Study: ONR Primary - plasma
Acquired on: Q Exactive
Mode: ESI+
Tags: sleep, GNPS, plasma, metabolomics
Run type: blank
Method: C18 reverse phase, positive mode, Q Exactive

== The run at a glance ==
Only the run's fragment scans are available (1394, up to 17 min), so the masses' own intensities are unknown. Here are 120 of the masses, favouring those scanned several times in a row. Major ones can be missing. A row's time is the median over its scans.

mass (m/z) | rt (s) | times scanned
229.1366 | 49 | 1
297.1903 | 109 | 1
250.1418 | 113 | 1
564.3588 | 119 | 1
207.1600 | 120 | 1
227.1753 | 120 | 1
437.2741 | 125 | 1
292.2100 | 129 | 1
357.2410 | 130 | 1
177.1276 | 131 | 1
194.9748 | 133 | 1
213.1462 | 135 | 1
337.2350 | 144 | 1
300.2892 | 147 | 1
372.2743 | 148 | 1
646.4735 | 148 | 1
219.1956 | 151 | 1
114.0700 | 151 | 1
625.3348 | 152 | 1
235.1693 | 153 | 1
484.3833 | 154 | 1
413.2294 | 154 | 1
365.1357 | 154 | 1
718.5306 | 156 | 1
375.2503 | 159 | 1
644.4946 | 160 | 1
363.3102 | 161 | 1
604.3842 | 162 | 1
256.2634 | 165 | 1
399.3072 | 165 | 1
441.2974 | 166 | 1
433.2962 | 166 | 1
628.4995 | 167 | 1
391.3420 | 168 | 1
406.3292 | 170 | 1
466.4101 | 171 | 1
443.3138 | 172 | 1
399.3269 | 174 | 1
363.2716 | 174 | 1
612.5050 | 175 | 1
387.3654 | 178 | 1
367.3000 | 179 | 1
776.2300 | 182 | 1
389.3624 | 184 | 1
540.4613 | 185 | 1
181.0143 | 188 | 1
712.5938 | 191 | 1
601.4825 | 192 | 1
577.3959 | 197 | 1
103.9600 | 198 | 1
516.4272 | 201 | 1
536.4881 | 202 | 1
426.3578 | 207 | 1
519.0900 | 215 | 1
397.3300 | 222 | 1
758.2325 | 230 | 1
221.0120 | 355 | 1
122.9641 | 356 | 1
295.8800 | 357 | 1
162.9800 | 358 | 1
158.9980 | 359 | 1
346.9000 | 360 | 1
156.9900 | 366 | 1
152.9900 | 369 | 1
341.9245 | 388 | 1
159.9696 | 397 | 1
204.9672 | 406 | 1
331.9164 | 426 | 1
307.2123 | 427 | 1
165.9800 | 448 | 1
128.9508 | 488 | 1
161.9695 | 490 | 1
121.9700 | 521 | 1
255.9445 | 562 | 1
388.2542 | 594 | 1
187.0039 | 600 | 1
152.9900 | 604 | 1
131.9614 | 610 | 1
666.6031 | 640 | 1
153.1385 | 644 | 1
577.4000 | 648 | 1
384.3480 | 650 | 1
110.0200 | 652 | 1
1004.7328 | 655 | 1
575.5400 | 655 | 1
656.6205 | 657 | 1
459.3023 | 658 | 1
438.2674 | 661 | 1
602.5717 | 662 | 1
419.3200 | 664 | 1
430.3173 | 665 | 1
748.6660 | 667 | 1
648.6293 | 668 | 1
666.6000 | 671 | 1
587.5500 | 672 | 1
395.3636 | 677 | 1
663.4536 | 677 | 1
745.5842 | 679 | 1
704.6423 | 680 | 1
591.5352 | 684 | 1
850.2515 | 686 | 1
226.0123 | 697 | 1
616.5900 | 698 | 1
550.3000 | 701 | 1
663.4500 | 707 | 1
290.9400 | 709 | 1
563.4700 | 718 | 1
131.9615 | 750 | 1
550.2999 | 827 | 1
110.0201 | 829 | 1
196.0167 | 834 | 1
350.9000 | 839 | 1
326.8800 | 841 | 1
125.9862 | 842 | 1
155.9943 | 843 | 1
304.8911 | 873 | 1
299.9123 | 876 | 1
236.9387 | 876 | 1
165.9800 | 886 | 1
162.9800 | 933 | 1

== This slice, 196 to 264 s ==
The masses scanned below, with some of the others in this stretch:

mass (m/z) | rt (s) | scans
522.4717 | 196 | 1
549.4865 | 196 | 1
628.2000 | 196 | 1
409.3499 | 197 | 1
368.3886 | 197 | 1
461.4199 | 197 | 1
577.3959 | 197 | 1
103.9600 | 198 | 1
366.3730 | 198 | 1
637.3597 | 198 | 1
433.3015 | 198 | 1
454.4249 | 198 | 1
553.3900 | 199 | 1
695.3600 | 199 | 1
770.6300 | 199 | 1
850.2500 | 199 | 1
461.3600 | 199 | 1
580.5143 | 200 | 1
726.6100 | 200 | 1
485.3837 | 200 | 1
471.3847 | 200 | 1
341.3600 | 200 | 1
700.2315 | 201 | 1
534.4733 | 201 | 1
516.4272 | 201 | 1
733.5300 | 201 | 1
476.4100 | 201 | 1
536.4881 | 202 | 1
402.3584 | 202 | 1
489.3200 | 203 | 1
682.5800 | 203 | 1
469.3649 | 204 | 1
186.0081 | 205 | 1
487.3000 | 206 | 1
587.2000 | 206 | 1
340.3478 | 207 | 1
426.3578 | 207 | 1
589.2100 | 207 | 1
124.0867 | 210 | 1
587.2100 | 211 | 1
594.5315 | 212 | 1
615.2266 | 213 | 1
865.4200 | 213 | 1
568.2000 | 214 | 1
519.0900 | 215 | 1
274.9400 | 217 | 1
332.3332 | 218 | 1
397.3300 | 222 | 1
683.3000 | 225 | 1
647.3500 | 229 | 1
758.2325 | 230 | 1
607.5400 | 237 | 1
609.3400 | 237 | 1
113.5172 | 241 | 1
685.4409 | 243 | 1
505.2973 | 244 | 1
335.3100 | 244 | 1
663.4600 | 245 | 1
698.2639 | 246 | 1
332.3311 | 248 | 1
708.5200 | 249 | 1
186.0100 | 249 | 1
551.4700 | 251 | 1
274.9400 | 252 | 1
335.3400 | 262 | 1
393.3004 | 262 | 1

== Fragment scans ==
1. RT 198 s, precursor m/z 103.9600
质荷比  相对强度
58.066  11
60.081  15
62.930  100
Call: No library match. No formula scored well.

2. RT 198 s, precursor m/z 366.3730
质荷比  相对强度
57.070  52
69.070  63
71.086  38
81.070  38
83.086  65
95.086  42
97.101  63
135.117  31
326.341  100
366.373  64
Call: Ion C24H48NO+, likely [M+H]+ of C24H47NO; structure open.
Peak assignments:
- 366.373: C24H48NO+ (precursor)
- 326.341: C21H44NO+ loss of C3H4
- 135.117: C10H15+
- 97.101: C7H13+
- 95.086: C7H11+
- 83.086: C6H11+
- 81.070: C6H9+
- 71.086: C5H11+
- 69.070: C5H9+
- 57.070: C4H9+

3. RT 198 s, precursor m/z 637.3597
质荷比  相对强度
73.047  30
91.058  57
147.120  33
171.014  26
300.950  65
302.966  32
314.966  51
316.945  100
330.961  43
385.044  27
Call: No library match. No formula scored well.

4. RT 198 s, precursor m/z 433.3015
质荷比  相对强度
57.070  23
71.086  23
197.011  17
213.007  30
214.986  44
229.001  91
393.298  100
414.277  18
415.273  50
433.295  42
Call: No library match. No formula scored well. Small ions: 71.086 C5H11+, 57.070 C4H9+.

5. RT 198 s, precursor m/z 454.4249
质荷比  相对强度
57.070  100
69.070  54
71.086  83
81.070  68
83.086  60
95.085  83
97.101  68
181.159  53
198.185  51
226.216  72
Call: Ion C28H56NO3+, likely [M+H]+ of C28H55NO3; structure open.
Peak assignments:
- 226.216: C14H28NO+
- 198.185: C12H24NO+
- 181.159: C12H21O+
- 97.101: C7H13+
- 95.085: C7H11+
- 83.086: C6H11+
- 81.070: C6H9+
- 71.086: C5H11+
- 69.070: C5H9+
- 57.070: C4H9+

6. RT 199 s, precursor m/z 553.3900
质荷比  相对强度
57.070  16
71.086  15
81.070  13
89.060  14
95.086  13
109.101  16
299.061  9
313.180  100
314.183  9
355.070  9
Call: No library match. No formula scored well. Small ions: 109.101 C8H13+, 95.086 C7H11+, 89.060 C4H9O2+, 81.070 C6H9+, 71.086 C5H11+, 57.070 C4H9+.

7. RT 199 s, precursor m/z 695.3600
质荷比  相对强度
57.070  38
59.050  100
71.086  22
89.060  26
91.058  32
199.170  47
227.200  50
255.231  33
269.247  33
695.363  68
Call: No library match. Candidate ion formulas, none certain: C40H55O8S+, score 0.26; C34H56NaO13+, score 0.09. Small ions: 89.060 C4H9O2+, 71.086 C5H11+, 59.050 C3H7O+, 57.070 C4H9+.

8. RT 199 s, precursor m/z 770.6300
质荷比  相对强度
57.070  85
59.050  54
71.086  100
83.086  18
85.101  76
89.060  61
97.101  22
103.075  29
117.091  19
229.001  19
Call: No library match. No formula scored well. Small ions: 117.091 C6H13O2+, 103.075 C5H11O2+, 97.101 C7H13+, 89.060 C4H9O2+, 85.101 C6H13+, 83.086 C6H11+, 71.086 C5H11+, 59.050 C3H7O+, 57.070 C4H9+.

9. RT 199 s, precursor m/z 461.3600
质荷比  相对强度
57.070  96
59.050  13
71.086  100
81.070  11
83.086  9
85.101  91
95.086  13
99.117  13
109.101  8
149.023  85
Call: Tentatively CC(C)CCCCCCCCOC(=O)c1ccccc1C(=O)OCCCCCCCC(C)C or a related isomer (C29H48O4, [M+H]+). Likely class: Benzene and substituted derivatives.
Ranked candidates for C29H48O4 [M+H]+:
- 16% CC(C)CCCCCCCCOC(=O)c1ccccc1C(=O)OCCCCCCCC(C)C
- 8% 1-O-decyl 2-O-undecyl benzene-1,2-dicarboxylate, CCCCCCCCCCCOC(=O)c1ccccc1C(=O)OCCCCCCCCCC
- 5% CC(C)CCCCCCCCCCOC(=O)c1ccccc1C(=O)OCCCCCC(C)C
- 4% 1-O-decyl 2-O-(9-methyldecyl) benzene-1,2-dicarboxylate, CCCCCCCCCCOC(=O)c1ccccc1C(=O)OCCCCCCCCC(C)C
- 3% 2-O-(8-methylnonyl) 1-O-undecyl benzene-1,2-dicarboxylate, CCCCCCCCCCCOC(=O)c1ccccc1C(=O)OCCCCCCCC(C)C
- 64% not listed
Peak assignments:
- 149.023: C8H5O3+
- 109.101: C8H13+
- 99.117: C7H15+
- 95.086: C7H11+
- 85.101: C6H13+
- 83.086: C6H11+
- 81.070: C6H9+
- 71.086: C5H11+
- 59.050: C3H7O+
- 57.070: C4H9+

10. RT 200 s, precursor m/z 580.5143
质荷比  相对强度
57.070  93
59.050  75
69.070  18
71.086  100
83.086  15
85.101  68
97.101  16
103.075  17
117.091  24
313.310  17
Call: Ion C32H70NO7+, likely [M+NH4]+ of C32H66O7; structure open.
Ranked candidates for C32H66O7 [M+NH4]+:
- 20% CCCCCCCCCCCCCCOCC(C)OCC(C)OCC(C)OCC(C)OCC(C)OCC(C)O (in silico)
- 80% not listed
Peak assignments:
- 313.310: C20H41O2+
- 117.091: C6H13O2+
- 103.075: C5H11O2+
- 97.101: C7H13+
- 85.101: C6H13+
- 83.086: C6H11+
- 71.086: C5H11+
- 69.070: C5H9+
- 59.050: C3H7O+
- 57.070: C4H9+

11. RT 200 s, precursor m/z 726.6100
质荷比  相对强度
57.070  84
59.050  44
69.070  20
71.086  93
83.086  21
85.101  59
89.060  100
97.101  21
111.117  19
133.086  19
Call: Ion C39H84NO10+, likely [M+NH4]+ of C39H80O10; structure open. Likely class: Organooxygen compounds.
Ranked candidates for C39H80O10 [M+NH4]+:
- 13% CCCCCCCCCCCCOCC(C)OCC(C)OCC(C)OCC(C)OCC(C)OCC(C)OCC(C)OCC(C)OCC(C)O (in silico)
- 10% CCCCCCCCCCCCOC(C)COC(C)COC(C)COC(C)COC(C)COC(C)COC(C)COC(C)COC(C)CO
- 77% not listed
Peak assignments:
- 111.117: C8H15+
- 97.101: C7H13+
- 85.101: C6H13+
- 83.086: C6H11+
- 71.086: C5H11+
- 69.070: C5H9+
- 59.050: C3H7O+
- 57.070: C4H9+

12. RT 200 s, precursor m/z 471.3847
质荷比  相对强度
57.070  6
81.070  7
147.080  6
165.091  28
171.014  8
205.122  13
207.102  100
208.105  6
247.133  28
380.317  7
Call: Ion C31H51O3+, likely [M+H]+ of C31H50O3; structure open.
Ranked candidates for C31H50O3 [M+H]+:
- 10% CCCCCCCCCCCCCC=CCC1(C)CCc2c(C)c(OC(C)=O)c(C)c(C)c2O1
- 8% CC(=O)Oc1c(C)c(C)c2c(c1C)CCC(C)(C=CCC(C)CCCC(C)CCCC(C)C)O2 (in silico)
- 82% not listed
Peak assignments:
- 247.133: C15H19O3+
- 207.102: C12H15O3+
- 205.122: C13H17O2+
- 165.091: C10H13O2+
- 147.080: C10H11O+
- 81.070: C6H9+
- 57.070: C4H9+

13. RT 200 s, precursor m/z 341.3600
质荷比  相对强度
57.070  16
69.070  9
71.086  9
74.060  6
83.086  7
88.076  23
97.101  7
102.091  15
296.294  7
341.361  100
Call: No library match. No formula scored well. Small ions: 102.091 C5H12NO+, 97.101 C7H13+, 88.076 C4H10NO+, 83.086 C6H11+, 74.060 C3H8NO+, 71.086 C5H11+, 69.070 C5H9+, 57.070 C4H9+.

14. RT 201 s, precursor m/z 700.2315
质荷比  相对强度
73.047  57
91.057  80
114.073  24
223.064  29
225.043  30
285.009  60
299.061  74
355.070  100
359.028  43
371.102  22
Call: Likely siloxane background ion.

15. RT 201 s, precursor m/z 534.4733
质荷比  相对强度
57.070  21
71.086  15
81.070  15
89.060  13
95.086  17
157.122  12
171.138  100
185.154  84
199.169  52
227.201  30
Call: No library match. Candidate ion formulas, none certain: C30H64NO6+, score 0.64. If C30H64NO6+: fragments: 227.201 C14H27O2+, 199.169 C12H23O2+, 185.154 C11H21O2+, 171.138 C10H19O2+, 157.122 C9H17O2+, 95.086 C7H11+, 81.070 C6H9+, 71.086 C5H11+, 57.070 C4H9+.

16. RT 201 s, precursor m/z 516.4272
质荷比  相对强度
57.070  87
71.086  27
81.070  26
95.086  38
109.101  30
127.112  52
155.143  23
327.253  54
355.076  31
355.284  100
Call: Ion C29H58NO6+, likely [M+NH4]+ of C29H54O6; structure open.
Peak assignments:
- 355.284: C21H39O4+ loss of C8H19NO2
- 327.253: C19H35O4+ loss of C10H23NO2
- 155.143: C10H19O+
- 127.112: C8H15O+
- 109.101: C8H13+
- 95.086: C7H11+
- 81.070: C6H9+
- 71.086: C5H11+
- 57.070: C4H9+

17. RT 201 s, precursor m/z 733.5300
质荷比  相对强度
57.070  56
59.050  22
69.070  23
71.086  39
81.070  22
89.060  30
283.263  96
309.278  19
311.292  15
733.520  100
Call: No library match. Candidate ion formulas, none certain: C49H69N2O3+, score 0.32. Small ions: 89.060 C4H9O2+, 81.070 C6H9+, 71.086 C5H11+, 69.070 C5H9+, 59.050 C3H7O+, 57.070 C4H9+.

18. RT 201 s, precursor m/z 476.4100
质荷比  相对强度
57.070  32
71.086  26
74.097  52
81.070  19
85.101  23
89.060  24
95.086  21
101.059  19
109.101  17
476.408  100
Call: Tentative composition C30H54NO3+.
Peak assignments:
- 476.408: C30H54NO3+ (precursor)
- 109.101: C8H13+
- 101.059: C5H9O2+
- 95.086: C7H11+
- 85.101: C6H13+
- 81.070: C6H9+
- 74.097: C4H12N+
- 71.086: C5H11+
- 57.070: C4H9+

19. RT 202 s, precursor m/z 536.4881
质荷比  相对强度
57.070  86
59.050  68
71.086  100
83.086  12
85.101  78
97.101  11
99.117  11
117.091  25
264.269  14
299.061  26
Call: Ion C30H66NO6+, likely [M+NH4]+ of C30H62O6; structure open.
Peak assignments:
- 264.269: C18H34N+
- 117.091: C6H13O2+
- 99.117: C7H15+
- 97.101: C7H13+
- 85.101: C6H13+
- 83.086: C6H11+
- 71.086: C5H11+
- 59.050: C3H7O+
- 57.070: C4H9+

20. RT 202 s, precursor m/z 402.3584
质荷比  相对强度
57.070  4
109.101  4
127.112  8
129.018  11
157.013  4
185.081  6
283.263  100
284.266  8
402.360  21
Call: Tentatively 2-hexadecanoyloxyethyl-bis(2-hydroxyethyl)-methylazanium, CCCCCCCCCCCCCCCC(=O)OCC[N+](C)(CCO)CCO or a related isomer (C23H48NO4, [M]+).
Peak assignments:
- 402.360: C23H48NO4+ (precursor)
- 283.263: C18H35O2+ loss of C5H13NO2
- 127.112: C8H15O+

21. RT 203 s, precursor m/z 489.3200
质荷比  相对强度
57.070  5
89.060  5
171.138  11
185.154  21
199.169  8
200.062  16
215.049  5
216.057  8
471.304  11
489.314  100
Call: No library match. Candidate ion formulas, none certain: C29H45O6+, score 0.29. Small ions: 171.138 C10H19O2+, 89.060 C4H9O2+, 57.070 C4H9+.

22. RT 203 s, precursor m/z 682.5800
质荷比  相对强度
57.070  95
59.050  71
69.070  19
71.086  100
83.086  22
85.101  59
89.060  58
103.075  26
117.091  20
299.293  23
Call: Ion C37H80NO9+, likely [M+NH4]+ of C37H76O9; structure open.
Ranked candidates for C37H76O9 [M+NH4]+:
- 13% CCCCCCCCCCCCCOCC(C)OCC(C)OCC(C)OCC(C)OCC(C)OCC(C)OCC(C)OCC(C)O (in silico)
- 6% CCCCCCCCCCCCCCCOCC(C)OCC(C)OCC(C)OCC(C)OCC(C)OCC(C)OCCOCCO
- 81% not listed
Peak assignments:
- 117.091: C6H13O2+
- 103.075: C5H11O2+
- 85.101: C6H13+
- 83.086: C6H11+
- 71.086: C5H11+
- 69.070: C5H9+
- 59.050: C3H7O+
- 57.070: C4H9+

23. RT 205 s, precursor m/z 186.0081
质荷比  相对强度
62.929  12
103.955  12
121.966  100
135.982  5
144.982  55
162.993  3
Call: Likely inorganic or metal-containing ion.

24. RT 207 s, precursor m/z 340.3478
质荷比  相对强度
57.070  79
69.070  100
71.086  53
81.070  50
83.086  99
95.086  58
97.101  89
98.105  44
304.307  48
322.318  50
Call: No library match. No formula scored well. Small ions: 97.101 C7H13+, 95.086 C7H11+, 83.086 C6H11+, 81.070 C6H9+, 71.086 C5H11+, 69.070 C5H9+, 57.070 C4H9+.

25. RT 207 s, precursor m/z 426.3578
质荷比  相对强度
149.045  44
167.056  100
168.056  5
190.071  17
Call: Likely siloxane background ion.

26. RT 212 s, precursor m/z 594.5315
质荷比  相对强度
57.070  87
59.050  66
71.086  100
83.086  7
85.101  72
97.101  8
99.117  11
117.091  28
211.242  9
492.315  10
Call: Ion C33H72NO7+, likely [M+NH4]+ of C33H68O7; structure open.
Ranked candidates for C33H68O7 [M+NH4]+:
- 18% CCCCCCCCCCCCCCCOCC(C)OCC(C)OCC(C)OCC(C)OCC(C)OCC(C)O (in silico)
- 82% not listed
Peak assignments:
- 211.242: C15H31+
- 117.091: C6H13O2+
- 99.117: C7H15+
- 97.101: C7H13+
- 85.101: C6H13+
- 83.086: C6H11+
- 71.086: C5H11+
- 59.050: C3H7O+
- 57.070: C4H9+

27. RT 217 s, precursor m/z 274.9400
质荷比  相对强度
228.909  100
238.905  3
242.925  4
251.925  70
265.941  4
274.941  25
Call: Likely inorganic or metal-containing ion.

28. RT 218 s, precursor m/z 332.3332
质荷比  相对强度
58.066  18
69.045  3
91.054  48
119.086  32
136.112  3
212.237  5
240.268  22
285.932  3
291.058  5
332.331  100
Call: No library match. No formula scored well. Small ions: 119.086 C9H11+, 91.054 C7H7+, 69.045 C3H5N2+, 58.066 C3H8N+.

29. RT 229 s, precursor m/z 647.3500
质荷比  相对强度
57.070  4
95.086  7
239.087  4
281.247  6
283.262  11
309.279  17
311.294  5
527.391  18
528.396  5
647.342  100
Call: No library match. No formula scored well. Small ions: 95.086 C7H11+, 57.070 C4H9+.

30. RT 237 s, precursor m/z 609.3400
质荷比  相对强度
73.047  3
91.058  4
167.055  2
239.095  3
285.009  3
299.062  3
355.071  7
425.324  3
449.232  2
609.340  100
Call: Likely siloxane background ion.

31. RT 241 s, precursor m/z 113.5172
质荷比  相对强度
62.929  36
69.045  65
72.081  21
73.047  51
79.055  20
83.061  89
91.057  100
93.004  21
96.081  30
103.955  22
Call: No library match. No formula scored well.

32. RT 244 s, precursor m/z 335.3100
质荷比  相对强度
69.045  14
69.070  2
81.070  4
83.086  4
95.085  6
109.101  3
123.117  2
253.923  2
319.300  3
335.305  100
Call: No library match. No formula scored well. Small ions: 123.117 C9H15+, 109.101 C8H13+, 95.085 C7H11+, 83.086 C6H11+, 81.070 C6H9+, 69.070 C5H9+, 69.045 C3H5N2+.

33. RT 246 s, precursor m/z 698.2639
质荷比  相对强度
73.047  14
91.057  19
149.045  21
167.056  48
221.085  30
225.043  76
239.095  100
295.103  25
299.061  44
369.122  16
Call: Likely siloxane background ion.

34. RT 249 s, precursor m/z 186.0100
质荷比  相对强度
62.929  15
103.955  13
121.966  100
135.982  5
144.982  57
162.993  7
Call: Likely inorganic or metal-containing ion.

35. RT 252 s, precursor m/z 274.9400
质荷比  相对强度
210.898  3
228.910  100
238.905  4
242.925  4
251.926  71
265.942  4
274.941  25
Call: Likely inorganic or metal-containing ion.

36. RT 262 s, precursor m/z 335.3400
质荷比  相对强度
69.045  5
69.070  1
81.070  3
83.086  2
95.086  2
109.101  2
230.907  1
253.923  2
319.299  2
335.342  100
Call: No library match. No formula scored well. Small ions: 109.101 C8H13+, 95.086 C7H11+, 83.086 C6H11+, 81.070 C6H9+, 69.070 C5H9+, 69.045 C3H5N2+.

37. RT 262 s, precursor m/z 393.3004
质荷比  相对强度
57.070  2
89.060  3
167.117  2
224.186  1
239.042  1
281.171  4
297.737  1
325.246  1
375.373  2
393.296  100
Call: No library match. No formula scored well. Small ions: 89.060 C4H9O2+, 57.070 C4H9+.

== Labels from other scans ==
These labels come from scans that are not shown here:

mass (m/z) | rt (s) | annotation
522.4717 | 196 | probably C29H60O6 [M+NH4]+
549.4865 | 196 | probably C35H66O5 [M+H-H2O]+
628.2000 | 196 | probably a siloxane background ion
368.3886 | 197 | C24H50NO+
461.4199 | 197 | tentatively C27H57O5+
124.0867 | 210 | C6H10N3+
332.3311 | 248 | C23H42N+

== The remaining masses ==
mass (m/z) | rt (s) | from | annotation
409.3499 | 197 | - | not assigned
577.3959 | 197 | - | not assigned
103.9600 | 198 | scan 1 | not assigned
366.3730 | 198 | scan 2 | probably C24H47NO [M+H]+
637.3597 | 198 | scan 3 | not assigned
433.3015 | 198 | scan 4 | not assigned
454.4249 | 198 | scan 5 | probably C28H55NO3 [M+H]+
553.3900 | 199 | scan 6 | not assigned
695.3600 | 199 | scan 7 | not assigned
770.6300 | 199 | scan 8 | not assigned
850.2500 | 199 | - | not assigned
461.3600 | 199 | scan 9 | tentatively CC(C)CCCCCCCCOC(=O)c1ccccc1C(=O)OCCCCCCCC(C)C or an isomer, C29H48O4 [M+H]+, usually a lab contaminant
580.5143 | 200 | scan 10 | probably C32H66O7 [M+NH4]+
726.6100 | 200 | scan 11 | probably C39H80O10 [M+NH4]+
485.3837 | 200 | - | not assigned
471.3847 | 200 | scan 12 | probably C31H50O3 [M+H]+
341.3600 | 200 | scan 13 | not assigned
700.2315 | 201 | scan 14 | probably a siloxane background ion
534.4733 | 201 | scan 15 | not assigned
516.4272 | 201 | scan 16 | probably C29H54O6 [M+NH4]+
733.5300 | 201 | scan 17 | not assigned
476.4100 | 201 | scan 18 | tentatively C30H54NO3+
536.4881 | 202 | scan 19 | probably C30H62O6 [M+NH4]+
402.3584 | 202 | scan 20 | tentatively 2-hexadecanoyloxyethyl-bis(2-hydroxyethyl)-methylazanium or an isomer, C23H48NO4 [M]+, usually a lab contaminant
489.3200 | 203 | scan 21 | not assigned
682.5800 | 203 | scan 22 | probably C37H76O9 [M+NH4]+
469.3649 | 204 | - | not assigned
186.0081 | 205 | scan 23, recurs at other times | probably an inorganic or metal-containing ion (perhaps background, or a peak's tail)
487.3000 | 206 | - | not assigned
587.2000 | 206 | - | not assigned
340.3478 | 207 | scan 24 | not assigned
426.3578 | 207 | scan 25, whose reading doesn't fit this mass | not assigned
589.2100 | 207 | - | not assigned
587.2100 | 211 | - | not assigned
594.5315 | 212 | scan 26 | probably C33H68O7 [M+NH4]+
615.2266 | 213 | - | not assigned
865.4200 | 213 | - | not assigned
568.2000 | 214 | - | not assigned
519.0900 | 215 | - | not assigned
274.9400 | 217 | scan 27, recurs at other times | probably an inorganic or metal-containing ion (perhaps background, or a peak's tail)
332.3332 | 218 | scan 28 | not assigned
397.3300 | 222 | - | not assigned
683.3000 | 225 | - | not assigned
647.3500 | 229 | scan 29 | not assigned
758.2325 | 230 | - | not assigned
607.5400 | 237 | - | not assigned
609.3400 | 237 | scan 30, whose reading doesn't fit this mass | not assigned
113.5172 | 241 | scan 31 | not assigned
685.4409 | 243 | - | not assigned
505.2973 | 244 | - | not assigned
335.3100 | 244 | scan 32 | not assigned
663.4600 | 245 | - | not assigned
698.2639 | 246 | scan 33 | probably a siloxane background ion
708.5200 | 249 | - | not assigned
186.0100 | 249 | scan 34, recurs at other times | probably an inorganic or metal-containing ion (perhaps background, or a peak's tail)
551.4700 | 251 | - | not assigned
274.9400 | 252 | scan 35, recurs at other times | probably an inorganic or metal-containing ion (perhaps background, or a peak's tail)
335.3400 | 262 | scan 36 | not assigned
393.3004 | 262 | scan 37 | not assigned